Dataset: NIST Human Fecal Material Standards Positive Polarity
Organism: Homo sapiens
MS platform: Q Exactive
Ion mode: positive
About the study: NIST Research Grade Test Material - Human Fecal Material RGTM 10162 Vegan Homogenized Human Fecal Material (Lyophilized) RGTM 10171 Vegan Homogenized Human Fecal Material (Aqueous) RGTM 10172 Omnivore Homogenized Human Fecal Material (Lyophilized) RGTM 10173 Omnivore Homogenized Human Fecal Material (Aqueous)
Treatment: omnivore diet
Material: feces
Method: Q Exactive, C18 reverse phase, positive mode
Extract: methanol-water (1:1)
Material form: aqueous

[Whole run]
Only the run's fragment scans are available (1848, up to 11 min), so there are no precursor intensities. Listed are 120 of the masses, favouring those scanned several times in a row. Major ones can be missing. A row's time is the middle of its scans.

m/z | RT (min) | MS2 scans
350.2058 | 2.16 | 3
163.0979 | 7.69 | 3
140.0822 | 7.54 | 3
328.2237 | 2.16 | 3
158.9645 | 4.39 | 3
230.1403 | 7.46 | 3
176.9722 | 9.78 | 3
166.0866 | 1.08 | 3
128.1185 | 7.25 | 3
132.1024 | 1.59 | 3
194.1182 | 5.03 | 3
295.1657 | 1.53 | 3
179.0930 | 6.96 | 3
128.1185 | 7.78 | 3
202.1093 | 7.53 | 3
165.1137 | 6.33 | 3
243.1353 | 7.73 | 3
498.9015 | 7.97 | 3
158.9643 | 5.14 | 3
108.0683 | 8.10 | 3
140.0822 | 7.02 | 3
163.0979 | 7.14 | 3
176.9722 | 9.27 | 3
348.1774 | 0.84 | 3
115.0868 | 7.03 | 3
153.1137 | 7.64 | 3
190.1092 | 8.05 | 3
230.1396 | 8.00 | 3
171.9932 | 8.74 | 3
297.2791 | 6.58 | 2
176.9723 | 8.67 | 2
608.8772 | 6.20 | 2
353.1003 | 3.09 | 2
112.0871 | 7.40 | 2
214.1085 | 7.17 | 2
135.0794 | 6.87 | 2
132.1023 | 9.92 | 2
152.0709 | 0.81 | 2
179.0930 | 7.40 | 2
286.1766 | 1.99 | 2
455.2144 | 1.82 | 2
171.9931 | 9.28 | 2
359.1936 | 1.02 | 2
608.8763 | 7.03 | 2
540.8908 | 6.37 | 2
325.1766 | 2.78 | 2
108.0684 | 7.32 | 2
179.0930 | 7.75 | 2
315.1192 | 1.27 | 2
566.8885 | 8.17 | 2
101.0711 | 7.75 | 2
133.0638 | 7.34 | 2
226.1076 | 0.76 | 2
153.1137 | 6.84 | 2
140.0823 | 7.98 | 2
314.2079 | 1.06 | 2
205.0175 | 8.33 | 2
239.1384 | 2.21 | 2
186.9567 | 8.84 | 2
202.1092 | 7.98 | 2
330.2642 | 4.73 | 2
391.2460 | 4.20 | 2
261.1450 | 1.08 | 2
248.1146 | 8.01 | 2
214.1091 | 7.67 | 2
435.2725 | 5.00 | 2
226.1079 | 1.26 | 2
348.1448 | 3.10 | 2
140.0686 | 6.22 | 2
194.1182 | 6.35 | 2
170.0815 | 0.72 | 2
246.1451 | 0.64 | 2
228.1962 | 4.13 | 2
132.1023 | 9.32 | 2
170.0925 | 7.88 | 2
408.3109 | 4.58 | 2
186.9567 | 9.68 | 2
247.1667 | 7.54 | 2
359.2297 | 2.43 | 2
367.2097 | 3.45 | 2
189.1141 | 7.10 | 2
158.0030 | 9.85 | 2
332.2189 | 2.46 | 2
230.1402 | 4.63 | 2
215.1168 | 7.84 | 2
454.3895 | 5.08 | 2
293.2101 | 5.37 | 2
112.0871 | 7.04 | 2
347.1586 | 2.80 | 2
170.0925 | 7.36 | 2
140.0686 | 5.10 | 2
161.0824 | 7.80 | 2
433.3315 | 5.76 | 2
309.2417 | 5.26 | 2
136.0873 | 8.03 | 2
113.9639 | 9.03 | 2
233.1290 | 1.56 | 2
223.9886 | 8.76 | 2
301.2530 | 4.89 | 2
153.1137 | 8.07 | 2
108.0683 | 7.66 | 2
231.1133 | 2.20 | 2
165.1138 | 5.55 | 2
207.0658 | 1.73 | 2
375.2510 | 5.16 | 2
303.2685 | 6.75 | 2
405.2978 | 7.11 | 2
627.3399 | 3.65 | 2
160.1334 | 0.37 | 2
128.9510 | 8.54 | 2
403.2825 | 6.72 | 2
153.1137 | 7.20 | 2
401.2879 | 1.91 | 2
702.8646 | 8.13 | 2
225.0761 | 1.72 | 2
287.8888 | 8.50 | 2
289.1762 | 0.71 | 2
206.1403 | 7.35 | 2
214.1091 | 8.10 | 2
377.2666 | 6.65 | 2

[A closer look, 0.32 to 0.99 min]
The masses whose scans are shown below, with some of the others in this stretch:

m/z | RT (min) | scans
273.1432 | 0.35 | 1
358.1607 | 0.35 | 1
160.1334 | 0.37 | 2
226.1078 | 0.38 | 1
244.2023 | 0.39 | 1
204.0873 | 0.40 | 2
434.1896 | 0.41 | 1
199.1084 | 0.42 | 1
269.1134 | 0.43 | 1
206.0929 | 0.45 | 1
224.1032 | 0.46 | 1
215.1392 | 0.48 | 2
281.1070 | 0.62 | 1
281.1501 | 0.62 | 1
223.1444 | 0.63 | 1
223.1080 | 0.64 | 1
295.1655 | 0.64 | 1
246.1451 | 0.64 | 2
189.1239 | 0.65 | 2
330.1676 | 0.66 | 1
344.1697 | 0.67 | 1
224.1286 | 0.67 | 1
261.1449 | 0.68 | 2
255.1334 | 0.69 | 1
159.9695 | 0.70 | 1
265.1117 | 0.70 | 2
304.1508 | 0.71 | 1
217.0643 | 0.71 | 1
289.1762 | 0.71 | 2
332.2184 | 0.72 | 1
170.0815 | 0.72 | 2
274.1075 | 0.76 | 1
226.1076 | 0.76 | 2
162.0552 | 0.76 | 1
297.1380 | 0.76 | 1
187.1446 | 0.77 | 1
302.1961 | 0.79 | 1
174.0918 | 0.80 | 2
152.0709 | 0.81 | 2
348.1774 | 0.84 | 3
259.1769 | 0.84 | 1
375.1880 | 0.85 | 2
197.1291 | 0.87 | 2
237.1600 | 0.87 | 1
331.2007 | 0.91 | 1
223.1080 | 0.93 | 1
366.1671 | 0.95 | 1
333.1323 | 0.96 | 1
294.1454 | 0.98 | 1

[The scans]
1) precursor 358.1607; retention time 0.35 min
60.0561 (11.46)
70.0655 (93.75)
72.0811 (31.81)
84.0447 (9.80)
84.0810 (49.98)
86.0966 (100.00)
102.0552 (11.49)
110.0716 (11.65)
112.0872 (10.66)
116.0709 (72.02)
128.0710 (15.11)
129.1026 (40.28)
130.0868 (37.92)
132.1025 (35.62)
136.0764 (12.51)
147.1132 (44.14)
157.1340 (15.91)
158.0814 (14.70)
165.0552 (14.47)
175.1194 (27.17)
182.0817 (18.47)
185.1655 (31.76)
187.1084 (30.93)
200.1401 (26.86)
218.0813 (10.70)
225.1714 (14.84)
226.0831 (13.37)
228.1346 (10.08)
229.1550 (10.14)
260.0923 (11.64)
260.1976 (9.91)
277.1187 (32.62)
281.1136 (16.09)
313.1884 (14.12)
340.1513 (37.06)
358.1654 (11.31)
Best ion formula, uncertain: C15H24N3O7+. This scan alone may not settle the call. Confidence 0.68.
Fragment ions:
70.0655: C4H8N+
72.0811: C4H10N+
84.0447: C4H6NO+
84.0810: C5H10N+
86.0966: C5H12N+
102.0552: C4H8NO2+
110.0716: C5H8N3+
112.0872: C5H10N3+
116.0709: C5H10NO2+
128.0710: C6H10NO2+
129.1026: C6H13N2O+
130.0868: C6H12NO2+
132.1025: C6H14NO2+
136.0764: C8H10NO+
147.1132: C6H15N2O2+
157.1340: C8H17N2O+
158.0814: C7H12NO3+
165.0552: C9H9O3+ (C6H15N3O4 lost)
182.0817: C9H12NO3+ (C6H12N2O4 lost)
185.1655: C10H21N2O+ (C5H3NO6 lost)
187.1084: C8H15N2O3+ (C7H9NO4 lost)
200.1401: C9H18N3O2+ (C6H6O5 lost)
218.0813: C12H12NO3+
226.0831: C9H12N3O4+ (C6H12O3 lost)
228.1346: C10H18N3O3+ (C5H6O4 lost)
229.1550: C11H21N2O3+ (C4H3NO4 lost)
260.0923: C14H14NO4+
277.1187: C14H17N2O4+
281.1136: C13H17N2O5+ (C2H7NO2 lost)
340.1513: C15H22N3O6+ (H2O lost)
358.1654: C15H24N3O7+ (precursor)

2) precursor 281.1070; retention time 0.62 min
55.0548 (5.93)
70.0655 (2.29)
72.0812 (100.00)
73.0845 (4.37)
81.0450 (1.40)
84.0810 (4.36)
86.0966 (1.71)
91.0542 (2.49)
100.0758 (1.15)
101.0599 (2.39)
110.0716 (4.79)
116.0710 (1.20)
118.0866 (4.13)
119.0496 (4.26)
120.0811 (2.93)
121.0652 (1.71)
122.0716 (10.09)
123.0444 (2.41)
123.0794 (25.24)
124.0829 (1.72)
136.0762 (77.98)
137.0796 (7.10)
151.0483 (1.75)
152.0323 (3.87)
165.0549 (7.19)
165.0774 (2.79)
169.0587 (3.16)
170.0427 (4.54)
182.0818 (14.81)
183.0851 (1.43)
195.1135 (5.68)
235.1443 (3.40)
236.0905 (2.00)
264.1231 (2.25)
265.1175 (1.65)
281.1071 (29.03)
Fragments with one fitting formula: 136.0762 C8H10NO+, 122.0716 C6H8N3+, 72.0812 C4H10N+, 55.0548 C4H7+. Tentative formulas, best first: C12H17N4O2S+ 0.23.

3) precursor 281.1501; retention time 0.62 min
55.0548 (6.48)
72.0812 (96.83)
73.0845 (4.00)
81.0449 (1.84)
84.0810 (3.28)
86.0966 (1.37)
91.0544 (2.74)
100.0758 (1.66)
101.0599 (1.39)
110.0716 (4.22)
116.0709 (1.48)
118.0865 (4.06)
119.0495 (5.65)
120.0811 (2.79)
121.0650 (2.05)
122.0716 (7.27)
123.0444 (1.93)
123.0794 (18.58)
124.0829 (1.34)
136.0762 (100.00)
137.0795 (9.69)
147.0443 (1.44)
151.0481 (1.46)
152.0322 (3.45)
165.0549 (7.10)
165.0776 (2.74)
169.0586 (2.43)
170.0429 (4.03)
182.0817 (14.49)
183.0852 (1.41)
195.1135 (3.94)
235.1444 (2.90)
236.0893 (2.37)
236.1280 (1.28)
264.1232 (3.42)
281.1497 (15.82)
[M+H]+ of C14H20N2O4; a weak lead is Val-Tyr, CC(C)C(N)C(=O)NC(Cc1ccc(O)cc1)C(=O)O or something close to it. Confidence 0.68. Class: Carboxylic acids and derivatives.
Chance of each structure for C14H20N2O4 [M+H]+:
0.22 Val-Tyr, CC(C)C(N)C(=O)NC(Cc1ccc(O)cc1)C(=O)O
0.05 Tyrosyl-Valine, CC(C)C(NC(=O)C(N)Cc1ccc(O)cc1)C(=O)O
0.73 not listed
Fragment ions:
55.0548: C4H7+
72.0812: C4H10N+
118.0865: C5H12NO2+ (C9H9NO2 lost)
119.0495: C8H7O+ (C6H14N2O3 lost)
136.0762: C8H10NO+ (C6H11NO3 lost)
165.0549: C9H9O3+ (C5H12N2O lost)
182.0817: C9H12NO3+ (C5H9NO lost)
281.1497: C14H21N2O4+ (precursor)

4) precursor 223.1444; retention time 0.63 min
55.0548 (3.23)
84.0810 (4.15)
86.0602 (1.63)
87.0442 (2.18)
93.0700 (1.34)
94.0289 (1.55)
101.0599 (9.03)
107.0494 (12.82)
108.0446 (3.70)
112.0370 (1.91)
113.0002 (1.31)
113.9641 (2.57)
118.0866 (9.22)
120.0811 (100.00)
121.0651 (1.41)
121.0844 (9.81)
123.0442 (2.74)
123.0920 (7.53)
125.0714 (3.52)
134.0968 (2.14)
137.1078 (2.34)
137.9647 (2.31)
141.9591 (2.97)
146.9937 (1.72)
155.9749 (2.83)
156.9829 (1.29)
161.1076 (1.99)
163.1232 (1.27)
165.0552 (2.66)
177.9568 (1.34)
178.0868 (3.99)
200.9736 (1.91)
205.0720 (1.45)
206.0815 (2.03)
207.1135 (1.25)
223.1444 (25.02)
Best ion formula, uncertain: C12H19N2O2+. Confidence 0.87.
Fragment ions:
84.0810: C5H10N+ (C7H9NO2 lost)
101.0599: C5H9O2+ (C7H10N2 lost)
107.0494: C7H7O+ (C5H12N2O lost)
118.0866: C5H12NO2+ (C7H7N lost)
120.0811: C8H10N+ (C4H9NO2 lost)
123.0920: C7H11N2+ (C5H8O2 lost)
223.1444: C12H19N2O2+ (precursor)

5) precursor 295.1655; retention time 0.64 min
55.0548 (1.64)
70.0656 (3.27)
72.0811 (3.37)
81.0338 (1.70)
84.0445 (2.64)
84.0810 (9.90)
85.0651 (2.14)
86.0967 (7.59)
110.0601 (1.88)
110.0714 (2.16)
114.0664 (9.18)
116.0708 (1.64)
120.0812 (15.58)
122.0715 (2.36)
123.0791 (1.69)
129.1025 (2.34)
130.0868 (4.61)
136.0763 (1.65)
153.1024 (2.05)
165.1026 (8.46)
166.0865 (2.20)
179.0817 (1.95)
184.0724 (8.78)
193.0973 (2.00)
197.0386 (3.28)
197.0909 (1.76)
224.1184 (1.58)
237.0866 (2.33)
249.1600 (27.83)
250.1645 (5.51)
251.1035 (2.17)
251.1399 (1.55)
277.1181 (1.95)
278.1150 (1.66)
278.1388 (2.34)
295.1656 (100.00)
Mass differences fit CH2O2 to 249.1600. Tentative formulas, best first: C15H23N2O4+ 0.83. Top candidate: [M+H]+ of C15H22N2O4. Under C15H23N2O4+: fragment formulas: 278.1388 C15H20NO4+, 251.1399 C13H19N2O3+, 251.1035 C12H15N2O4+, 249.1600 C14H21N2O2+, 237.0866 C11H13N2O4+, 193.0973 C10H13N2O2+, 179.0817 C9H11N2O2+, 166.0865 C9H12NO2+, 165.1026 C9H13N2O+, 153.1024 C8H13N2O+, 136.0763 C8H10NO+, 130.0868 C6H12NO2+, 129.1025 C6H13N2O+, 120.0812 C8H10N+, 110.0601 C6H8NO+, 86.0967 C5H12N+, 85.0651 C5H9O+, 84.0810 C5H10N+, 84.0445 C4H6NO+, 81.0338 C5H5O+, 72.0811 C4H10N+, 70.0656 C4H8N+, 55.0548 C4H7+.

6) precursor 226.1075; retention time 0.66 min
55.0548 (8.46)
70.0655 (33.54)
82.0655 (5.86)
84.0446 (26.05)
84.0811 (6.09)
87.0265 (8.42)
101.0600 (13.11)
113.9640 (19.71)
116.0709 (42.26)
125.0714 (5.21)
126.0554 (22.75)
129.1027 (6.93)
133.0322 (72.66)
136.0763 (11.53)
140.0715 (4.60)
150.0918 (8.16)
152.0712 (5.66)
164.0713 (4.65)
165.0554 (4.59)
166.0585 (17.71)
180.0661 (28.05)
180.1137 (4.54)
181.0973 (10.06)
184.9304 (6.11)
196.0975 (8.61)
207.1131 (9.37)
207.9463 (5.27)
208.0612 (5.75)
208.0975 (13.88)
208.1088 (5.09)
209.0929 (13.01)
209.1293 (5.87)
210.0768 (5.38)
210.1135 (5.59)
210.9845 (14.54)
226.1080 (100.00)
Ion C11H16NO4+, likely [M+H]+ of C11H15NO4; structure open. Confidence 0.83.
Fragment ions:
55.0548: C4H7+ (C7H9NO4 lost)
70.0655: C4H8N+ (C7H8O4 lost)
82.0655: C5H8N+ (C6H8O4 lost)
84.0446: C4H6NO+ (C7H10O3 lost)
84.0811: C5H10N+ (C6H6O4 lost)
101.0600: C5H9O2+ (C6H7NO2 lost)
116.0709: C5H10NO2+ (C6H6O2 lost)
126.0554: C6H8NO2+ (C5H8O2 lost)
136.0763: C8H10NO+ (C3H6O3 lost)
140.0715: C7H10NO2+ (C4H6O2 lost)
150.0918: C9H12NO+ (C2H4O3 lost)
152.0712: C8H10NO2+ (C3H6O2 lost)
164.0713: C9H10NO2+ (C2H6O2 lost)
165.0554: C9H9O3+ (C2H7NO lost)
180.0661: C9H10NO3+ (C2H6O lost)
196.0975: C10H14NO3+ (CH2O lost)
208.0975: C11H14NO3+ (H2O lost)
210.0768: C10H12NO4+ (CH4 lost)
226.1080: C11H16NO4+ (precursor)

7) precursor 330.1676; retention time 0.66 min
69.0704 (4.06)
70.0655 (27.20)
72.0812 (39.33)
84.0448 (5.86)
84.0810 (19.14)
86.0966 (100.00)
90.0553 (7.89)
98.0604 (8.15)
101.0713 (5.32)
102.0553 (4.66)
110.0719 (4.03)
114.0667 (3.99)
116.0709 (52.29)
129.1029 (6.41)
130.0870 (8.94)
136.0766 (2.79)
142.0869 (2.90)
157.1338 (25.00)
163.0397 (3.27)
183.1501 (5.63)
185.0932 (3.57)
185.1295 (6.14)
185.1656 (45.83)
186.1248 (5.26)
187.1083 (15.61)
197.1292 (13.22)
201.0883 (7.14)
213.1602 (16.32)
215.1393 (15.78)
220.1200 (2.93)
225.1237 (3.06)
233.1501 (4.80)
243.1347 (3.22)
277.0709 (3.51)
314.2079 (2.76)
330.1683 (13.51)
Best ion formula, uncertain: C14H24N3O6+. Confidence 0.53.
Fragment ions:
69.0704: C5H9+
70.0655: C4H8N+
72.0812: C4H10N+
84.0448: C4H6NO+
84.0810: C5H10N+
86.0966: C5H12N+
90.0553: C3H8NO2+
98.0604: C5H8NO+
101.0713: C4H9N2O+
102.0553: C4H8NO2+
110.0719: C5H8N3+
116.0709: C5H10NO2+
129.1029: C6H13N2O+
130.0870: C6H12NO2+
157.1338: C8H17N2O+ (C6H7NO5 lost)
183.1501: C10H19N2O+ (C4H5NO5 lost)
185.1295: C9H17N2O2+ (C5H7NO4 lost)
185.1656: C10H21N2O+ (C4H3NO5 lost)
186.1248: C8H16N3O2+ (C6H8O4 lost)
187.1083: C8H15N2O3+ (C6H9NO3 lost)
197.1292: C10H17N2O2+ (C4H7NO4 lost)
201.0883: C8H13N2O4+ (C6H11NO2 lost)
213.1602: C11H21N2O2+ (C3H3NO4 lost)
215.1393: C10H19N2O3+ (C4H5NO3 lost)
233.1501: C10H21N2O4+ (C4H3NO2 lost)
330.1683: C14H24N3O6+ (precursor)

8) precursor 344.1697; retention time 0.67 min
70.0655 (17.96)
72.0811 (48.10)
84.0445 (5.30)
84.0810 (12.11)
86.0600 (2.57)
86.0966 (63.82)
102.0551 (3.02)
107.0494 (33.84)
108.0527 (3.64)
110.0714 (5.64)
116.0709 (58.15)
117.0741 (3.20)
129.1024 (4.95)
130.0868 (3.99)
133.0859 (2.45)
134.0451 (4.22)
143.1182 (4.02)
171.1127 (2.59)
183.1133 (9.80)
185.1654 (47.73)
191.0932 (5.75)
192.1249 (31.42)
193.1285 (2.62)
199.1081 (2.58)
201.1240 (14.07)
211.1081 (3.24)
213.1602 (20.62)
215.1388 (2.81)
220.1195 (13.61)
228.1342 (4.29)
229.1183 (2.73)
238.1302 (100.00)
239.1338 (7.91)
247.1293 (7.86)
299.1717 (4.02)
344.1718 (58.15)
Fragments with one fitting formula: 116.0709 C5H10NO2+, 110.0714 C5H8N3+, 107.0494 C7H7O+, 86.0966 C5H12N+, 84.0810 C5H10N+, 84.0445 C4H6NO+, 72.0811 C4H10N+, 70.0655 C4H8N+.

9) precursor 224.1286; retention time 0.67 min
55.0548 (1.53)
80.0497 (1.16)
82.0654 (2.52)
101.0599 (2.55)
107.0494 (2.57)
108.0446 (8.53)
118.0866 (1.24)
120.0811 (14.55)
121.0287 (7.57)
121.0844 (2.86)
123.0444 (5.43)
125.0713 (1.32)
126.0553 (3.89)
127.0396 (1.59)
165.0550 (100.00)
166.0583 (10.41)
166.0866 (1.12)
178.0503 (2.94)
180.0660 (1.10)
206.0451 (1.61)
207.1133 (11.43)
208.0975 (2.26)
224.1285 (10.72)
Ion C12H18NO3+, likely [M]+ of C12H18NO3; structure open. Confidence 0.74.
Chance of each structure for C12H18NO3 [M]+:
0.30 4-Hydroxybenzoylcholine, C[N+](C)(C)CCOC(=O)c1ccc(O)cc1
0.70 not listed
Fragment ions:
108.0446: C6H6NO+ (C6H12O2 lost)
120.0811: C8H10N+ (C4H8O3 lost)
121.0287: C7H5O2+ (C5H13NO lost)
123.0444: C7H7O2+ (C5H11NO lost)
165.0550: C9H9O3+ (C3H9N lost)
224.1285: C12H18NO3+ (precursor)

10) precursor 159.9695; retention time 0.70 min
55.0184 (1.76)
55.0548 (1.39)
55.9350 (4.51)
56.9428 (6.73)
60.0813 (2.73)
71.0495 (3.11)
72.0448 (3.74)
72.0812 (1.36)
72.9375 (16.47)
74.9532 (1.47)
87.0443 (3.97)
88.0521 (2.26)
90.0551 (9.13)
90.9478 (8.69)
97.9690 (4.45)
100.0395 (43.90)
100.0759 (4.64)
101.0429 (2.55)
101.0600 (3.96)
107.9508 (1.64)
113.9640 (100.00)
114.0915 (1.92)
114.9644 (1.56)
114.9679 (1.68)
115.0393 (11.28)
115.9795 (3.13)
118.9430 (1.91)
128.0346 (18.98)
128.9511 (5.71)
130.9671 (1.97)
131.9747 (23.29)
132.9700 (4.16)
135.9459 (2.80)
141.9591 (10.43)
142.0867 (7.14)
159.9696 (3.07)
Likely iron adduct ion: FeC3H6NO3+. Confidence 0.97.

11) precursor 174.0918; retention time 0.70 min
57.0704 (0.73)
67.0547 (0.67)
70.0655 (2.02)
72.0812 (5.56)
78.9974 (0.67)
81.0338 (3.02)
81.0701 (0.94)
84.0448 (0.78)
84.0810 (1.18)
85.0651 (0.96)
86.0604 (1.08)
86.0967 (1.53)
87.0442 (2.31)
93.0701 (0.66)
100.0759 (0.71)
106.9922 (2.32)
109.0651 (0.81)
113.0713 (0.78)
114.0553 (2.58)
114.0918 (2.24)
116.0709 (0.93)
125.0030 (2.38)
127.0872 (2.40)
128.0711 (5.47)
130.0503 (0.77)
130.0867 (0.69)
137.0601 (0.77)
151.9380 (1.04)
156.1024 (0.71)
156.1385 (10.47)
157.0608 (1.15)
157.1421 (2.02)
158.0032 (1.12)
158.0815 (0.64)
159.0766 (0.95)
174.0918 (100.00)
Fragments with one fitting formula: 93.0701 C7H9+, 81.0701 C6H9+, 81.0338 C5H5O+, 67.0547 C5H7+.

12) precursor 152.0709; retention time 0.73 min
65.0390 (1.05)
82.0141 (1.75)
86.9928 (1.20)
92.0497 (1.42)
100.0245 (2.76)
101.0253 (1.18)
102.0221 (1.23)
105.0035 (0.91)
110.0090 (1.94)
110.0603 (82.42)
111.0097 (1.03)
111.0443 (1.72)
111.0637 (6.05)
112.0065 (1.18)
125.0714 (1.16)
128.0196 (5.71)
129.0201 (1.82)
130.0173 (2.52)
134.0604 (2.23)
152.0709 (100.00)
Likely Acetaminophen, CC(=O)Nc1ccc(O)cc1 or a close isomer (C8H9NO2, [M+H]+). Confidence 0.89. Class: Phenols.
Chance of each structure for C8H9NO2 [M+H]+:
0.24 Acetaminophen, CC(=O)Nc1ccc(O)cc1
0.76 not listed
Fragment ions:
110.0603: C6H8NO+ (C2H2O lost)
152.0709: C8H10NO2+ (precursor)

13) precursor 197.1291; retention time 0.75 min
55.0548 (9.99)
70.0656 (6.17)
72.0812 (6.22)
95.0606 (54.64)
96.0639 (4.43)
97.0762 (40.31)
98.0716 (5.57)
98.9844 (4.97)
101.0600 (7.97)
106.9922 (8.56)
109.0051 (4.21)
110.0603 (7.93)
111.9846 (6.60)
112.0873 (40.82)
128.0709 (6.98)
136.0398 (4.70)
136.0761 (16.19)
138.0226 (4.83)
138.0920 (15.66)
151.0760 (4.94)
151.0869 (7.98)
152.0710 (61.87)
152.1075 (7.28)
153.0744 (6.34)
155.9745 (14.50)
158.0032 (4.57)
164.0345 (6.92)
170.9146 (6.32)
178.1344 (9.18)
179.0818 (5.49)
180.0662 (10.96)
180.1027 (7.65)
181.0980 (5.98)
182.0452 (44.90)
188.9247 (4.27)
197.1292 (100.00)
Ion C10H17N2O2+, likely [M+NH4]+ of C10H13NO2; structure open. Confidence 0.72.
Chance of each structure for C10H13NO2 [M+NH4]+:
0.18 Salsolinol, CC1NCCc2cc(O)c(O)cc21
0.04 3,4-Methylenedioxyamphetamine (MDA), CC(N)Cc1ccc2c(c1)OCO2
0.78 not listed
Fragment ions:
55.0548: C4H7+ (C6H10N2O2 lost)
70.0656: C4H8N+ (C6H9NO2 lost)
72.0812: C4H10N+ (C6H7NO2 lost)
95.0606: C5H7N2+ (C5H10O2 lost)
97.0762: C5H9N2+ (C5H8O2 lost)
101.0600: C5H9O2+ (C5H8N2 lost)
110.0603: C6H8NO+ (C4H9NO lost)
128.0709: C6H10NO2+ (C4H7N lost)
136.0761: C8H10NO+ (C2H7NO lost)
138.0920: C8H12NO+ (C2H5NO lost)
151.0760: C9H11O2+ (CH6N2 lost)
151.0869: C8H11N2O+ (C2H6O lost)
152.0710: C8H10NO2+ (C2H7N lost)
152.1075: C9H14NO+ (CH3NO lost)
180.1027: C10H14NO2+ (NH3 lost)
181.0980: C9H13N2O2+ (CH4 lost)
197.1292: C10H17N2O2+ (precursor)

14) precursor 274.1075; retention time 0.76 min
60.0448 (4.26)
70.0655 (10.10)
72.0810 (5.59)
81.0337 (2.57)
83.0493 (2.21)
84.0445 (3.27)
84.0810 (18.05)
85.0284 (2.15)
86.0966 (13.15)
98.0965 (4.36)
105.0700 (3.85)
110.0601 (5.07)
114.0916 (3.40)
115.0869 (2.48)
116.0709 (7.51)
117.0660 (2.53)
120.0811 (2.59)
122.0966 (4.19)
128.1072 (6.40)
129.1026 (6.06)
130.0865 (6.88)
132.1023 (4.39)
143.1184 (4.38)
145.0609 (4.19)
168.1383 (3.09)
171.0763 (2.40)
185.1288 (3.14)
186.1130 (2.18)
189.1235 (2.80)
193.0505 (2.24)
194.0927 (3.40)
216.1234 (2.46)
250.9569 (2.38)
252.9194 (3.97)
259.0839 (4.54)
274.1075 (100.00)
Best ion formula, uncertain: C15H16NO4+.

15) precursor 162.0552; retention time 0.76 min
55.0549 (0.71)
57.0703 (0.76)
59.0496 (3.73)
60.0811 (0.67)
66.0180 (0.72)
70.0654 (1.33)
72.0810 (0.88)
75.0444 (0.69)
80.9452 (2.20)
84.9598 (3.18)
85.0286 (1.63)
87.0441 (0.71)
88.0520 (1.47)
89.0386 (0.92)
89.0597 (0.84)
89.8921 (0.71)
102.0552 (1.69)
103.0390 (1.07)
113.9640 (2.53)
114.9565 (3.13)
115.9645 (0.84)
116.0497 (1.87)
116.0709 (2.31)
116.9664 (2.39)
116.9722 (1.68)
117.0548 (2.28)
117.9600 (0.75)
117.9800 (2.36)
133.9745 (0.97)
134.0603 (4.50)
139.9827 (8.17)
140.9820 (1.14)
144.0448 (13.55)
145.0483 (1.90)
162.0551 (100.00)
Ion C9H8NO2+, likely [M+H]+ of C9H7NO2; structure open.

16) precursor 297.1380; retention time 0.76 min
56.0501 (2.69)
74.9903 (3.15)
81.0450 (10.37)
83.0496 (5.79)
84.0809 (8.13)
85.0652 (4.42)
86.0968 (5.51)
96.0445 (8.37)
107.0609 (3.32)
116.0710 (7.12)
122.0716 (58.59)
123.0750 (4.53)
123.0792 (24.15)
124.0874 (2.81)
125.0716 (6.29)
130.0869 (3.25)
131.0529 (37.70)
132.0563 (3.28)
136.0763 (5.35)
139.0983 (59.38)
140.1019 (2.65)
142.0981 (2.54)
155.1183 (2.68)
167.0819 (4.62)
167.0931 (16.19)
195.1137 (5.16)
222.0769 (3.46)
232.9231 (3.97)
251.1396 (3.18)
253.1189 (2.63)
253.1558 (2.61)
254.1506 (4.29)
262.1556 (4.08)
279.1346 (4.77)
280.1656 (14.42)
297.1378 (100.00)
Fragments with one fitting formula: 167.0931 C7H11N4O+, 167.0819 C8H11N2O2+, 139.0983 C6H11N4+, 136.0763 C8H10NO+, 130.0869 C6H12NO2+, 125.0716 C6H9N2O+, 122.0716 C6H8N3+, 116.0710 C5H10NO2+, 107.0609 C6H7N2+, 96.0445 C5H6NO+, 86.0968 C5H12N+, 85.0652 C5H9O+, 84.0809 C5H10N+, 83.0496 C5H7O+, 81.0450 C4H5N2+. Tentative formulas, best first: C13H21N4O2S+ 0.17.

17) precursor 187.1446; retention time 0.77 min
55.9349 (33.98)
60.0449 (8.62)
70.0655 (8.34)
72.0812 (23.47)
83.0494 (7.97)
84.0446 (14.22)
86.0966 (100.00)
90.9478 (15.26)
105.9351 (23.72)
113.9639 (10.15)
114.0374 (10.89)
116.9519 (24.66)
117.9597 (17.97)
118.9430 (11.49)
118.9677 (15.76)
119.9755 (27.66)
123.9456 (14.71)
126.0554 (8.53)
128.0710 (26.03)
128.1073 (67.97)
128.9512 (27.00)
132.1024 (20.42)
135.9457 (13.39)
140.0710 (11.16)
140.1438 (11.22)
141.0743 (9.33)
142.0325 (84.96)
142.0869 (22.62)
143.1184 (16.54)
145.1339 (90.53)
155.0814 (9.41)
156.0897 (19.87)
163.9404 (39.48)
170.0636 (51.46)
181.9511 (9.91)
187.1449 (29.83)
N-(5-acetamidopentyl)acetamide, CC(=O)NCCCCCNC(C)=O; C9H18N2O2, [M+H]+. No standard was run.

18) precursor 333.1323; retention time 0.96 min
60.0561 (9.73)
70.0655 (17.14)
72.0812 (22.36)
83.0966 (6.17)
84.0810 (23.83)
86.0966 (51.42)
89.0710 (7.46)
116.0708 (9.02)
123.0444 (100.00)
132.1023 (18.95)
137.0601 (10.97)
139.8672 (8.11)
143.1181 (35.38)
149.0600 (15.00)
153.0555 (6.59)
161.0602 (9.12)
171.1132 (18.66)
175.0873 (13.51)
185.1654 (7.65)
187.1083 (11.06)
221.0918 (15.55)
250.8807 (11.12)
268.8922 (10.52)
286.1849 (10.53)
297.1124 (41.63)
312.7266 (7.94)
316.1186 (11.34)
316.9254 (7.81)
Mass differences fit 2 H2O to 297.1124. Fragments with one fitting formula: 171.1132 C8H15N2O2+, 153.0555 C8H9O3+, 143.1181 C7H15N2O+, 132.1023 C6H14NO2+, 123.0444 C7H7O2+, 116.0708 C5H10NO2+, 89.0710 C3H9N2O+, 86.0966 C5H12N+, 84.0810 C5H10N+, 72.0812 C4H10N+, 70.0655 C4H8N+.

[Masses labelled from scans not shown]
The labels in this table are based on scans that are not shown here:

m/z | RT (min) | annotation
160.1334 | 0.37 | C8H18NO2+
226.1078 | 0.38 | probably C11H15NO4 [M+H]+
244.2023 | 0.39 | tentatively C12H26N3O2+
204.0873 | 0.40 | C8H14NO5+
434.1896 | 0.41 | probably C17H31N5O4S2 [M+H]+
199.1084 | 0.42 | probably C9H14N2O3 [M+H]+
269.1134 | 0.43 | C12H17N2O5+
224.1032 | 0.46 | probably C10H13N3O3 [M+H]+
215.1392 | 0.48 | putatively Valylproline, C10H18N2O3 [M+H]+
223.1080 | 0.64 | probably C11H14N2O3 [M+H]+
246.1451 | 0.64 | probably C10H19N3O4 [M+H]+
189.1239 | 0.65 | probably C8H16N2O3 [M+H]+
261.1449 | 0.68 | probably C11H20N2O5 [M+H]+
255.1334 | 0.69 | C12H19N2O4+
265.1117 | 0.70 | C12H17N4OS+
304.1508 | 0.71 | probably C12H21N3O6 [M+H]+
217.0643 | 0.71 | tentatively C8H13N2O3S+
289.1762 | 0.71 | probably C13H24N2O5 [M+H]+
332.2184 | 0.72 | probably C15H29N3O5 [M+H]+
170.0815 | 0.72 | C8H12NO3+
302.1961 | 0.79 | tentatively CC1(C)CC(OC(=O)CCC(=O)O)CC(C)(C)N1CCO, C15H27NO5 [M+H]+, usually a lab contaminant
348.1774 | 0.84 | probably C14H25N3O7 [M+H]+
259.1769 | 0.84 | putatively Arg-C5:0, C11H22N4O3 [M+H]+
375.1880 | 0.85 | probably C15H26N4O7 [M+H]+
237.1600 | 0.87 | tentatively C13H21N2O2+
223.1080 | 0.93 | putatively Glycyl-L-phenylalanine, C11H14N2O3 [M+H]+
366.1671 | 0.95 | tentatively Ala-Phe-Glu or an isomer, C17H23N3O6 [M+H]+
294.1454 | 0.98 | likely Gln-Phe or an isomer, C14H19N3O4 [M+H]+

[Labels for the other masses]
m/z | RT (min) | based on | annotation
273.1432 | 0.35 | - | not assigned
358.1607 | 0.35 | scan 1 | tentatively C15H24N3O7+
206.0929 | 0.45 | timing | probably [M+H-H2O]+ of the molecule that gives 224.1032 (C10H13N3O3)
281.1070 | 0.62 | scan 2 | not assigned
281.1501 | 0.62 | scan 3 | tentatively Val-Tyr or an isomer, C14H20N2O4 [M+H]+
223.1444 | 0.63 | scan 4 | tentatively C12H19N2O2+
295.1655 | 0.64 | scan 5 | not assigned
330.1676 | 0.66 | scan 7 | tentatively C14H24N3O6+
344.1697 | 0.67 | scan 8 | not assigned
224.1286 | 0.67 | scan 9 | probably C12H18NO3 [M]+
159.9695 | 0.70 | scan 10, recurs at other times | probably an iron adduct ion (perhaps background, or a peak's tail)
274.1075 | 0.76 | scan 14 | tentatively C15H16NO4+
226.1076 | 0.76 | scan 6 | probably C11H15NO4 [M+H]+
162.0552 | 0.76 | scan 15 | probably C9H7NO2 [M+H]+
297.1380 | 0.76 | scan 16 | not assigned
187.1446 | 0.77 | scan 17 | likely N-(5-acetamidopentyl)acetamide, C9H18N2O2 [M+H]+
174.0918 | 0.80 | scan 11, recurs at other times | not assigned (perhaps background, or a peak's tail)
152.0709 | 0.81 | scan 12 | likely Acetaminophen or an isomer, C8H9NO2 [M+H]+
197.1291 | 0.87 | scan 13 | probably C10H13NO2 [M+NH4]+
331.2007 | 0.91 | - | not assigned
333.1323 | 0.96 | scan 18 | not assigned

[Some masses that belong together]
- At 0.46 min, 2 masses probably come from one molecule, C10H13N3O3: 224.1032 [M+H]+ and 206.0929 [M+H-H2O]+.